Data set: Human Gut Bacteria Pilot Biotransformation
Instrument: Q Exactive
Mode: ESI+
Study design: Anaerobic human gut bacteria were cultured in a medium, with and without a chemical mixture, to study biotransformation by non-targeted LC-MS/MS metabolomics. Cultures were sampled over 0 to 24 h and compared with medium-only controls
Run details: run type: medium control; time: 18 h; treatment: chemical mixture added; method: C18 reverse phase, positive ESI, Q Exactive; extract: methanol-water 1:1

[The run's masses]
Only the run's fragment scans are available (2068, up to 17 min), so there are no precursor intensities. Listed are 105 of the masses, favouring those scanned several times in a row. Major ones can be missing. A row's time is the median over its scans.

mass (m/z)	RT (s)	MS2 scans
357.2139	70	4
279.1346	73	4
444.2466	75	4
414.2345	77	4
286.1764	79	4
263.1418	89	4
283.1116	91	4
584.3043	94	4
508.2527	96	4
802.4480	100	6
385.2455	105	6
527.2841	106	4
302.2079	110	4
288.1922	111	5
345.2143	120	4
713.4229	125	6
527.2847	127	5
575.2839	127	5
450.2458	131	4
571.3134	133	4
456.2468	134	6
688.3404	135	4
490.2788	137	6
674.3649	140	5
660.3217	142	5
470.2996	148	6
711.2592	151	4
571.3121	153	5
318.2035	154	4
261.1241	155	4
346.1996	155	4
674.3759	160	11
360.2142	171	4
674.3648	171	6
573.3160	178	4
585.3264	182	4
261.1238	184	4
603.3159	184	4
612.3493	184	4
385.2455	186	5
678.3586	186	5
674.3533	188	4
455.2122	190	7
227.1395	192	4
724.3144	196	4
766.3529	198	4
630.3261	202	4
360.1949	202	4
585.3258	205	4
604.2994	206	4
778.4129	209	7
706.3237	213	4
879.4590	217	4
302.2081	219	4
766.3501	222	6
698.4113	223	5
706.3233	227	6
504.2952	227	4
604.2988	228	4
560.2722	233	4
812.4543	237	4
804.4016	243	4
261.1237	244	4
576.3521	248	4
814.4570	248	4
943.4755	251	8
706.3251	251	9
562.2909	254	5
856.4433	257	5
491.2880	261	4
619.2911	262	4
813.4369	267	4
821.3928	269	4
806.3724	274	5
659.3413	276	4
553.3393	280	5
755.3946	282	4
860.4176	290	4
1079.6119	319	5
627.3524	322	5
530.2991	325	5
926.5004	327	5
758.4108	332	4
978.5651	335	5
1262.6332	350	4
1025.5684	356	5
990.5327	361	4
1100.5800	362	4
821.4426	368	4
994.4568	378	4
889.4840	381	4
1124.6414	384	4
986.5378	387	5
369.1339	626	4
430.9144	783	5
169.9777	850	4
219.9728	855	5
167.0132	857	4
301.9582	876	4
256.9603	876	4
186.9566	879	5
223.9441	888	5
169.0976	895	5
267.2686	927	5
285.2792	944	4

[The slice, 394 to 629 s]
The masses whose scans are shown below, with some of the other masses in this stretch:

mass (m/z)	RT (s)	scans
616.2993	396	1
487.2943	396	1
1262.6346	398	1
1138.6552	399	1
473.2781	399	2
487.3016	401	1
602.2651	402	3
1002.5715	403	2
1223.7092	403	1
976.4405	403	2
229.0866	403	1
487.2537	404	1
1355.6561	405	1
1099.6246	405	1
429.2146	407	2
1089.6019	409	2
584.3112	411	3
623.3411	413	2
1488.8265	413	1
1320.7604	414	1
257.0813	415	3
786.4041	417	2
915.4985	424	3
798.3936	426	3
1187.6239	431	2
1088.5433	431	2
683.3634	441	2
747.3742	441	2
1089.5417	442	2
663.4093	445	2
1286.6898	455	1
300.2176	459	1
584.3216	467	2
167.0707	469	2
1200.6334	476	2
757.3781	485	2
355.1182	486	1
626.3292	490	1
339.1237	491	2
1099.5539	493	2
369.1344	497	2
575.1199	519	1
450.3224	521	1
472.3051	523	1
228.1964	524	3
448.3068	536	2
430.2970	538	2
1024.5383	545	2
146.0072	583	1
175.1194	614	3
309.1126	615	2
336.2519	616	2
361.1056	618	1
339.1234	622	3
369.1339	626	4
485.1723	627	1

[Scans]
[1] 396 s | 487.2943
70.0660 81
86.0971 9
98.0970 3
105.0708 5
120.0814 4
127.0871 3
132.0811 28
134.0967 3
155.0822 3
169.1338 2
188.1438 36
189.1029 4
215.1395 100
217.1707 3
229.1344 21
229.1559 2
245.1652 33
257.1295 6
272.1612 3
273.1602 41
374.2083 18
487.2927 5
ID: Likely formula C26H38N4O5 ([M+H]+, ion C26H39N4O5+).
Assigned peaks:
- 487.2927 = C26H39N4O5+ (precursor)
- 374.2083 = C20H28N3O4+
- 273.1602 = C16H21N2O2+
- 257.1295 = C15H17N2O2+
- 245.1652 = C15H21N2O+
- 229.1344 = C14H17N2O+
- 215.1395 = C10H19N2O3+
- 188.1438 = C13H18N+
- 132.0811 = C9H10N+
- 120.0814 = C8H10N+
- 105.0708 = C8H9+
- 86.0971 = C5H12N+
- 70.0660 = C4H8N+

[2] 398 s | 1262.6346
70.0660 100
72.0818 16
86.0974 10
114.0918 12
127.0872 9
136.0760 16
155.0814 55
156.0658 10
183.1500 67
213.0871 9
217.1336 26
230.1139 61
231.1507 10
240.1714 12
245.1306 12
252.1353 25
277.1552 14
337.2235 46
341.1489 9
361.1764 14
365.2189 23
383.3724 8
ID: Small ions: 156.0658 C7H10NO3+, 136.0760 C8H10NO+, 127.0872 C6H11N2O+, 114.0918 C6H12NO+. Possible markers: 136.0760 (tyrosine immonium).

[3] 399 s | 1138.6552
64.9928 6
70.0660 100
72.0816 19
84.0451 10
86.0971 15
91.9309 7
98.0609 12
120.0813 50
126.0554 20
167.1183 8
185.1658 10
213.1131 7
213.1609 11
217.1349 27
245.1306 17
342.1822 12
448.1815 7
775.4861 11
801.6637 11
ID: Small ions: 167.1183 C9H15N2O+, 126.0554 C6H8NO2+, 120.0813 C8H10N+, 98.0609 C5H8NO+, 86.0971 C5H12N+, 84.0451 C4H6NO+, 72.0816 C4H10N+. Possible markers: 120.0813 (phenylalanine immonium).

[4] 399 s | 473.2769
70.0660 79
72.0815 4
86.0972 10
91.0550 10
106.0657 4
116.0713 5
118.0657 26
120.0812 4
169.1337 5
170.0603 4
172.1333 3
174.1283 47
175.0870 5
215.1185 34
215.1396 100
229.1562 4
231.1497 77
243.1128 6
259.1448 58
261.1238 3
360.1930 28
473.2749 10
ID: Best ion formula, uncertain: C25H37N4O5+.
Assigned peaks:
- 473.2749 = C25H37N4O5+ (precursor)
- 360.1930 = C19H26N3O4+
- 259.1448 = C15H19N2O2+
- 243.1128 = C14H15N2O2+
- 231.1497 = C14H19N2O+
- 215.1396 = C10H19N2O3+
- 215.1185 = C13H15N2O+
- 175.0870 = C10H11N2O+
- 174.1283 = C12H16N+
- 169.1337 = C9H17N2O+
- 118.0657 = C8H8N+
- 116.0713 = C5H10NO2+
- 91.0550 = C7H7+
- 86.0972 = C5H12N+
- 70.0660 = C4H8N+

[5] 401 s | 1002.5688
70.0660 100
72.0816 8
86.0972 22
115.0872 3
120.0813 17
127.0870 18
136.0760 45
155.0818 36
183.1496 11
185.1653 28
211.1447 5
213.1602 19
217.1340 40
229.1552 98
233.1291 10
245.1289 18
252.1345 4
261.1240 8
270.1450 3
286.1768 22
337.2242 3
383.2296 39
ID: Best ion formula, uncertain: C52H76N9O11+.
Assigned peaks:
- 286.1768 = C13H24N3O4+
- 261.1240 = C14H17N2O3+
- 245.1289 = C14H17N2O2+
- 233.1291 = C13H17N2O2+
- 229.1552 = C11H21N2O3+
- 217.1340 = C13H17N2O+
- 213.1602 = C11H21N2O2+
- 211.1447 = C11H19N2O2+
- 185.1653 = C10H21N2O+
- 183.1496 = C10H19N2O+
- 155.0818 = C7H11N2O2+
- 136.0760 = C8H10NO+
- 127.0870 = C6H11N2O+
- 120.0813 = C8H10N+
- 86.0972 = C5H12N+
- 72.0816 = C4H10N+
- 70.0660 = C4H8N+

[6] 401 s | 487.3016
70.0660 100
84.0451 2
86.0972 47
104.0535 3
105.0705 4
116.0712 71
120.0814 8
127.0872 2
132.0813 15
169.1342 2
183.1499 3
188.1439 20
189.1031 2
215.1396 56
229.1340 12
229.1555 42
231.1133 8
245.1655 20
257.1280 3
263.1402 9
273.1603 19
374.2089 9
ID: Small ions: 132.0813 C9H10N+, 120.0814 C8H10N+, 116.0712 C5H10NO2+, 86.0972 C5H12N+. Possible markers: 86.0972 (leucine or isoleucine immonium).

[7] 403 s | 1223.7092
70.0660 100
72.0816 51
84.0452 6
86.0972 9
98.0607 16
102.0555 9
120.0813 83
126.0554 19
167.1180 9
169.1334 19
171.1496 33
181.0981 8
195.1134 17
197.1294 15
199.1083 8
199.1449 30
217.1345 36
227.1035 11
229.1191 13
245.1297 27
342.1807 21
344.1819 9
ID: Best ion formula, uncertain: C60H95N12O15+.
Assigned peaks:
- 344.1819 = C15H26N3O6+
- 245.1297 = C14H17N2O2+
- 229.1191 = C10H17N2O4+
- 227.1035 = C10H15N2O4+
- 217.1345 = C13H17N2O+
- 199.1449 = C10H19N2O2+
- 199.1083 = C9H15N2O3+
- 197.1294 = C10H17N2O2+
- 195.1134 = C10H15N2O2+
- 181.0981 = C9H13N2O2+
- 171.1496 = C9H19N2O+
- 169.1334 = C9H17N2O+
- 167.1180 = C9H15N2O+
- 126.0554 = C6H8NO2+
- 120.0813 = C8H10N+
- 102.0555 = C4H8NO2+
- 98.0607 = C5H8NO+
- 86.0972 = C5H12N+
- 84.0452 = C4H6NO+
- 72.0816 = C4H10N+
- 70.0660 = C4H8N+

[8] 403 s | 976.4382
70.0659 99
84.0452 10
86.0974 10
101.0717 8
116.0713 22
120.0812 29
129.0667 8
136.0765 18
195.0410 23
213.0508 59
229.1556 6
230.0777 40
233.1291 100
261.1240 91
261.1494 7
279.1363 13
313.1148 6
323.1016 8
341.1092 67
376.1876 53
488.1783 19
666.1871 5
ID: Best ion formula, uncertain: C47H62N9O14+.
Assigned peaks:
- 376.1876 = C19H26N3O5+
- 323.1016 = C14H11N8O2+
- 279.1363 = C15H15N6+
- 261.1494 = C16H21O3+
- 261.1240 = C14H17N2O3+
- 233.1291 = C13H17N2O2+
- 230.0777 = C8H12N3O5+
- 229.1556 = C11H21N2O3+
- 213.0508 = C8H9N2O5+
- 136.0765 = C8H10NO+
- 129.0667 = C5H9N2O2+
- 120.0812 = C8H10N+
- 116.0713 = C5H10NO2+
- 101.0717 = C4H9N2O+
- 86.0974 = C5H12N+
- 84.0452 = C4H6NO+
- 70.0659 = C4H8N+

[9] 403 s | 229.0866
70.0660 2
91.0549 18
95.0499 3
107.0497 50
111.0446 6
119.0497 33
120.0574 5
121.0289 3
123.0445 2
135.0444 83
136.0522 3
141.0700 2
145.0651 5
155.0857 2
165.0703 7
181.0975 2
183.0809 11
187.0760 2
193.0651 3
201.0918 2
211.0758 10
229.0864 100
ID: [M+H]+ of C14H12O3, probably O=C1C=C(C=Cc2ccc(O)cc2)C=C(O)C1. Class: Stilbenes.
Assigned peaks:
- 229.0864 = C14H13O3+ (precursor)
- 211.0758 = C14H11O2+
- 193.0651 = C14H9O+
- 183.0809 = C13H11O+
- 165.0703 = C13H9+
- 145.0651 = C10H9O+
- 135.0444 = C8H7O2+ (*C=CC1=CC(=O)CC(O)=C1)
- 119.0497 = C8H7O+ (*C=Cc1ccc(O)cc1)
- 111.0446 = C6H7O2+ (*C1=CC(=O)CC(O)=C1)
- 107.0497 = C7H7O+
- 91.0549 = C7H7+ benzyl/tropylium
Candidates for C14H12O3 [M+H]+, with the chance of each:
- O=C1C=C(C=Cc2ccc(O)cc2)C=C(O)C1 0.75
- other 0.25

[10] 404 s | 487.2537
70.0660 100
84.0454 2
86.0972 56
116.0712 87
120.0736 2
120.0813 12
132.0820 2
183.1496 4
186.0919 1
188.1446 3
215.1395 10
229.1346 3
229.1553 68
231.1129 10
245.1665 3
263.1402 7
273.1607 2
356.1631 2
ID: Best ion formula, uncertain: C25H35N4O6+.
Assigned peaks:
- 263.1402 = C14H19N2O3+
- 231.1129 = C13H15N2O2+
- 229.1553 = C11H21N2O3+
- 215.1395 = C10H19N2O3+
- 183.1496 = C10H19N2O+
- 120.0813 = C8H10N+
- 116.0712 = C5H10NO2+
- 86.0972 = C5H12N+
- 70.0660 = C4H8N+
Candidates for C25H34N4O6 [M+H]+, with the chance of each:
- CC(C)CC(NC(=O)C(Cc1ccccc1)NC(=O)C1CCC(=O)N1)C(=O)N1CCCC1C(=O)O (in silico) 0.14
- other 0.86

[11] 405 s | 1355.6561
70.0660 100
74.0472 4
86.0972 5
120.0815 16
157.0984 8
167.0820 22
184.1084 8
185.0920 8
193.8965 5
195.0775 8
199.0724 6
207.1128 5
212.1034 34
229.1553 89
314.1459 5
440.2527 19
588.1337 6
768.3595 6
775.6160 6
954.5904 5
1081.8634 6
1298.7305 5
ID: Small ions: 167.0820 C8H11N2O2+, 120.0815 C8H10N+, 86.0972 C5H12N+. Possible markers: 120.0815 (phenylalanine immonium).

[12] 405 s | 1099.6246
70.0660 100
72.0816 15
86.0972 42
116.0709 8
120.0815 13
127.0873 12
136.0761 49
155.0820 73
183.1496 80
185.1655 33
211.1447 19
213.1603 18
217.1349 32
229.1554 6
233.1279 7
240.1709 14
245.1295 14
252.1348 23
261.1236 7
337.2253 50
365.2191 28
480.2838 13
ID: Best ion formula, uncertain: C57H83N10O12+.
Assigned peaks:
- 337.2253 = C17H29N4O3+
- 261.1236 = C14H17N2O3+
- 252.1348 = C12H18N3O3+
- 245.1295 = C14H17N2O2+
- 240.1709 = C12H22N3O2+
- 229.1554 = C11H21N2O3+
- 217.1349 = C13H17N2O+
- 213.1603 = C11H21N2O2+
- 211.1447 = C11H19N2O2+
- 185.1655 = C10H21N2O+
- 183.1496 = C10H19N2O+
- 155.0820 = C7H11N2O2+
- 136.0761 = C8H10NO+
- 127.0873 = C6H11N2O+
- 120.0815 = C8H10N+
- 116.0709 = C5H10NO2+
- 86.0972 = C5H12N+
- 72.0816 = C4H10N+
- 70.0660 = C4H8N+

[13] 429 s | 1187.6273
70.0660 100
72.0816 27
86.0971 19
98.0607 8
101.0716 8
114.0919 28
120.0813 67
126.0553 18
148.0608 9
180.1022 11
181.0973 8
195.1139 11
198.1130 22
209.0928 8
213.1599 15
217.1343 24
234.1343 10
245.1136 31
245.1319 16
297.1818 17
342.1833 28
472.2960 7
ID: Small ions: 148.0608 C5H10NO4+, 126.0553 C6H8NO2+, 120.0813 C8H10N+, 114.0919 C6H12NO+, 101.0716 C4H9N2O+, 98.0607 C5H8NO+, 86.0971 C5H12N+. Possible markers: 120.0813 (phenylalanine immonium), 86.0971 (leucine or isoleucine immonium).

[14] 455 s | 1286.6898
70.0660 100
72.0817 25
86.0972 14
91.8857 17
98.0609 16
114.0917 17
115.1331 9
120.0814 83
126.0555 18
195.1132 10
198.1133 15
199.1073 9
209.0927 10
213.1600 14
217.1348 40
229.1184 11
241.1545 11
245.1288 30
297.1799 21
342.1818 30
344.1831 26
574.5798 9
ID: Small ions: 126.0555 C6H8NO2+, 120.0814 C8H10N+, 114.0917 C6H12NO+, 98.0609 C5H8NO+, 86.0972 C5H12N+. Possible markers: 120.0814 (phenylalanine immonium).

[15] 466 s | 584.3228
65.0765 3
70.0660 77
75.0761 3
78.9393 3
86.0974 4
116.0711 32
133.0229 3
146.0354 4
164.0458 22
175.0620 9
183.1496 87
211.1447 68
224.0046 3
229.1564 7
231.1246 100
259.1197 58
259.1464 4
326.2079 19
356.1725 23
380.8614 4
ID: Best ion formula, uncertain: C29H42N7O6+.
Assigned peaks:
- 356.1725 = C18H22N5O3+
- 326.2079 = C16H28N3O4+
- 259.1197 = C13H15N4O2+
- 231.1246 = C12H15N4O+
- 211.1447 = C11H19N2O2+
- 183.1496 = C10H19N2O+
- 175.0620 = C8H7N4O+
- 164.0458 = C7H6N3O2+
- 116.0711 = C5H10NO2+
- 86.0974 = C5H12N+
- 70.0660 = C4H8N+

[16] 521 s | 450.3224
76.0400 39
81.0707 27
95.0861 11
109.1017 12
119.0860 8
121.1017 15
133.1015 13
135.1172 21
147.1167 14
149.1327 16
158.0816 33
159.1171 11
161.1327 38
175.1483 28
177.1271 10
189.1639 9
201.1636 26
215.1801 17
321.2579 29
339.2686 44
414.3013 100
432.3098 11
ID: [M+H]+ of Glycoursodeoxycholic acid (C26H43NO5); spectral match. CC(CCC(=O)NCC(=O)O)C1CCC2C3C(O)CC4CC(O)CCC4(C)C3CCC12C Could also be glycodeoxycholic acid (CC(CCC(=O)NCC(=O)O)C1CCC2C3CCC4CC(O)CCC4(C)C3CC(O)C12C).
Assigned peaks:
- 414.3013 = C26H40NO3+
- 339.2686 = C24H35O+
- 321.2579 = C24H33+
- 215.1801 = C16H23+
- 201.1636 = C15H21+
- 189.1639 = C14H21+
- 177.1271 = C12H17O+
- 175.1483 = C13H19+
- 161.1327 = C12H17+
- 159.1171 = C12H15+
- 158.0816 = C7H12NO3+
- 149.1327 = C11H17+
- 147.1167 = C11H15+
- 135.1172 = C10H15+
- 133.1015 = C10H13+
- 121.1017 = C9H13+
- 119.0860 = C9H11+
- 109.1017 = C8H13+
- 95.0861 = C7H11+
- 81.0707 = C6H9+
- 76.0400 = C2H6NO2+

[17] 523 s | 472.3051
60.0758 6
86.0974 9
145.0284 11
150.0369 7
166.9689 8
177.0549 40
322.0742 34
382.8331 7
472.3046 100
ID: Comes out with scan 16, and the two masses fit one molecule, C26H43NO5, as [M+H]+ there and [M+Na]+ here. That would make the ion C26H43NNaO5+.

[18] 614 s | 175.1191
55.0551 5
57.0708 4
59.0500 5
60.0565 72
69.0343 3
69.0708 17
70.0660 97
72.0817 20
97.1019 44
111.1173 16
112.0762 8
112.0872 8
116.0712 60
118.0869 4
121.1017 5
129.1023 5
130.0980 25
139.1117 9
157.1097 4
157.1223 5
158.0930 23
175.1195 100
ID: Likely Arginine, NC(N)=NCCCC(N)C(=O)O or a close isomer (C6H14N4O2, [M+H]+). Class: Carboxylic acids and derivatives.
Assigned peaks:
- 175.1195 = C6H15N4O2+ (precursor)
- 158.0930 = C6H12N3O2+
- 157.1097 = C6H13N4O+
- 130.0980 = C5H12N3O+
- 116.0712 = C5H10NO2+
- 112.0872 = C5H10N3+
- 72.0817 = C4H10N+
- 70.0660 = C4H8N+
- 59.0500 = C3H7O+
- 57.0708 = C4H9+
- 55.0551 = C4H7+
Candidates for C6H14N4O2 [M+H]+, with the chance of each:
- Arginine, NC(N)=NCCCC(N)C(=O)O 0.32
- other 0.68

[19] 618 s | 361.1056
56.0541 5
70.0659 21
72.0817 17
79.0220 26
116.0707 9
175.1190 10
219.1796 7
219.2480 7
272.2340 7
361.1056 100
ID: Small ions: 116.0707 C5H10NO2+, 70.0659 C4H8N+. Possible markers: 70.0659 (proline immonium).

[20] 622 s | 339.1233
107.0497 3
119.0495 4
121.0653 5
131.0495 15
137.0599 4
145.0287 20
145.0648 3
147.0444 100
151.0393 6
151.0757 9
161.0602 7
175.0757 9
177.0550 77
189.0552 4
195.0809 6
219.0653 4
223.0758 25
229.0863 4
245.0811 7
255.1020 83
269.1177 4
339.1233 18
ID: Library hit: Demethoxycurcumin; C20H18O5; [M+H]+; COc1cc(C=CC(=O)CC(=O)C=Cc2ccc(O)cc2)ccc1O.
Assigned peaks:
- 339.1233 = C20H19O5+ (precursor)
- 269.1177 = C17H17O3+
- 255.1020 = C16H15O3+
- 229.0863 = C14H13O3+
- 223.0758 = C15H11O2+
- 219.0653 = C12H11O4+ (*C(=O)CC(=O)C=Cc1ccc(O)c(OC)c1)
- 195.0809 = C14H11O+
- 189.0552 = C11H9O3+
- 177.0550 = C10H9O3+ feruloyl acylium
- 175.0757 = C11H11O2+
- 161.0602 = C10H9O2+ (*CC(=O)C=Cc1ccc(O)cc1)
- 151.0757 = C9H11O2+
- 151.0393 = C8H7O3+
- 147.0444 = C9H7O2+ coumaroyl acylium
- 145.0648 = C10H9O+
- 145.0287 = C9H5O2+
- 137.0599 = C8H9O2+
- 131.0495 = C9H7O+
- 121.0653 = C8H9O+ (*C=Cc1ccc(O)cc1)
- 119.0495 = C8H7O+ (*C=Cc1ccc(O)cc1)
- 107.0497 = C7H7O+

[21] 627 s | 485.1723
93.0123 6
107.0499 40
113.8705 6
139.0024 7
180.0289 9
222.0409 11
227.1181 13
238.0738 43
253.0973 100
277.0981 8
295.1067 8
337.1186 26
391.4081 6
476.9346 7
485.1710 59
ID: Small ions: 107.0499 C7H7O+. Ranked ion formulas (unconfirmed): C28H25N2O6+, score 0.40.

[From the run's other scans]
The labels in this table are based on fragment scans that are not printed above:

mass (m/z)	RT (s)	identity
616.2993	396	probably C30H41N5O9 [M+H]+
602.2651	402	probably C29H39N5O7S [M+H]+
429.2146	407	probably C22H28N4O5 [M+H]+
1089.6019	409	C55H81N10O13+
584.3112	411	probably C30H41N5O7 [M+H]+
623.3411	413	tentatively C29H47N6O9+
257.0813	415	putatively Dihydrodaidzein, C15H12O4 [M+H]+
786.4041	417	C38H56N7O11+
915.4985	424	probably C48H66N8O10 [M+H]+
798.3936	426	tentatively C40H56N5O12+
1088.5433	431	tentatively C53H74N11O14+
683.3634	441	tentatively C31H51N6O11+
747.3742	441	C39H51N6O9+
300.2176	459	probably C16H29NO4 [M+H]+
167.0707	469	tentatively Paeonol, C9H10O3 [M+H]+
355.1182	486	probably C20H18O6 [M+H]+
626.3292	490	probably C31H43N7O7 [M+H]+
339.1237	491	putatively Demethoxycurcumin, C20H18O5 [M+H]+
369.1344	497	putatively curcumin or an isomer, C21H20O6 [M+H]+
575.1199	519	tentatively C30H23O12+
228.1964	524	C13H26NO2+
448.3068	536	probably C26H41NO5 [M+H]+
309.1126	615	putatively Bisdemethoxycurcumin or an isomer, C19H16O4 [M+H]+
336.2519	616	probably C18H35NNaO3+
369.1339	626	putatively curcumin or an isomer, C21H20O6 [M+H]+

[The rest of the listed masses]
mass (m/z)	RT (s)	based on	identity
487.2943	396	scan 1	probably C26H38N4O5 [M+H]+
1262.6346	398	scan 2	unlabelled
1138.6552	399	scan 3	unlabelled
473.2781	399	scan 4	tentatively C25H37N4O5+
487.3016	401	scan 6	unlabelled
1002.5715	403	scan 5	tentatively C52H76N9O11+
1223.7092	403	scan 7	tentatively C60H95N12O15+
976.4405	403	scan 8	tentatively C47H62N9O14+
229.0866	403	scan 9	likely O=C1C=C(C=Cc2ccc(O)cc2)C=C(O)C1, C14H12O3 [M+H]+
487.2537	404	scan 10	tentatively C25H35N4O6+
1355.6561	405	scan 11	unlabelled
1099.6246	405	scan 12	tentatively C57H83N10O12+
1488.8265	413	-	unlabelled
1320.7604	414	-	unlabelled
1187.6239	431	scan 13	unlabelled
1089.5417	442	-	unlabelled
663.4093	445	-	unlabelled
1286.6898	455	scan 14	unlabelled
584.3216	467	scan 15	tentatively C29H42N7O6+
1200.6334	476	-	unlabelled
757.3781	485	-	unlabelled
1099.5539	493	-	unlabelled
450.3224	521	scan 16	putatively Glycoursodeoxycholic acid or an isomer, C26H43NO5 [M+H]+
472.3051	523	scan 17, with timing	probably [M+Na]+ of the molecule that gives 450.3224 (putatively Glycoursodeoxycholic acid or an isomer)
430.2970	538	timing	probably [M+H-H2O]+ of the molecule that gives 448.3068 (C26H41NO5)
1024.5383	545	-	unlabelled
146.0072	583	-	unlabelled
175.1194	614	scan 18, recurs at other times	likely Arginine or an isomer, C6H14N4O2 [M+H]+ (perhaps background, or a peak's tail)
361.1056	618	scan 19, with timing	probably [M+Na]+ of the molecule that gives 339.1234 (putatively Demethoxycurcumin)
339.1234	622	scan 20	putatively Demethoxycurcumin, C20H18O5 [M+H]+
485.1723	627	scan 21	unlabelled

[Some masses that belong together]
- At 521 s, 2 masses probably come from one molecule, putatively Glycoursodeoxycholic acid or an isomer (C26H43NO5): 450.3224 [M+H]+ and 472.3051 [M+Na]+.
- At 536 s, 2 masses probably come from one molecule, C26H41NO5: 448.3068 [M+H]+ and 430.2970 [M+H-H2O]+.
- At 622 s, 2 masses probably come from one molecule, putatively Demethoxycurcumin (C20H18O5): 339.1234 [M+H]+ and 361.1056 [M+Na]+.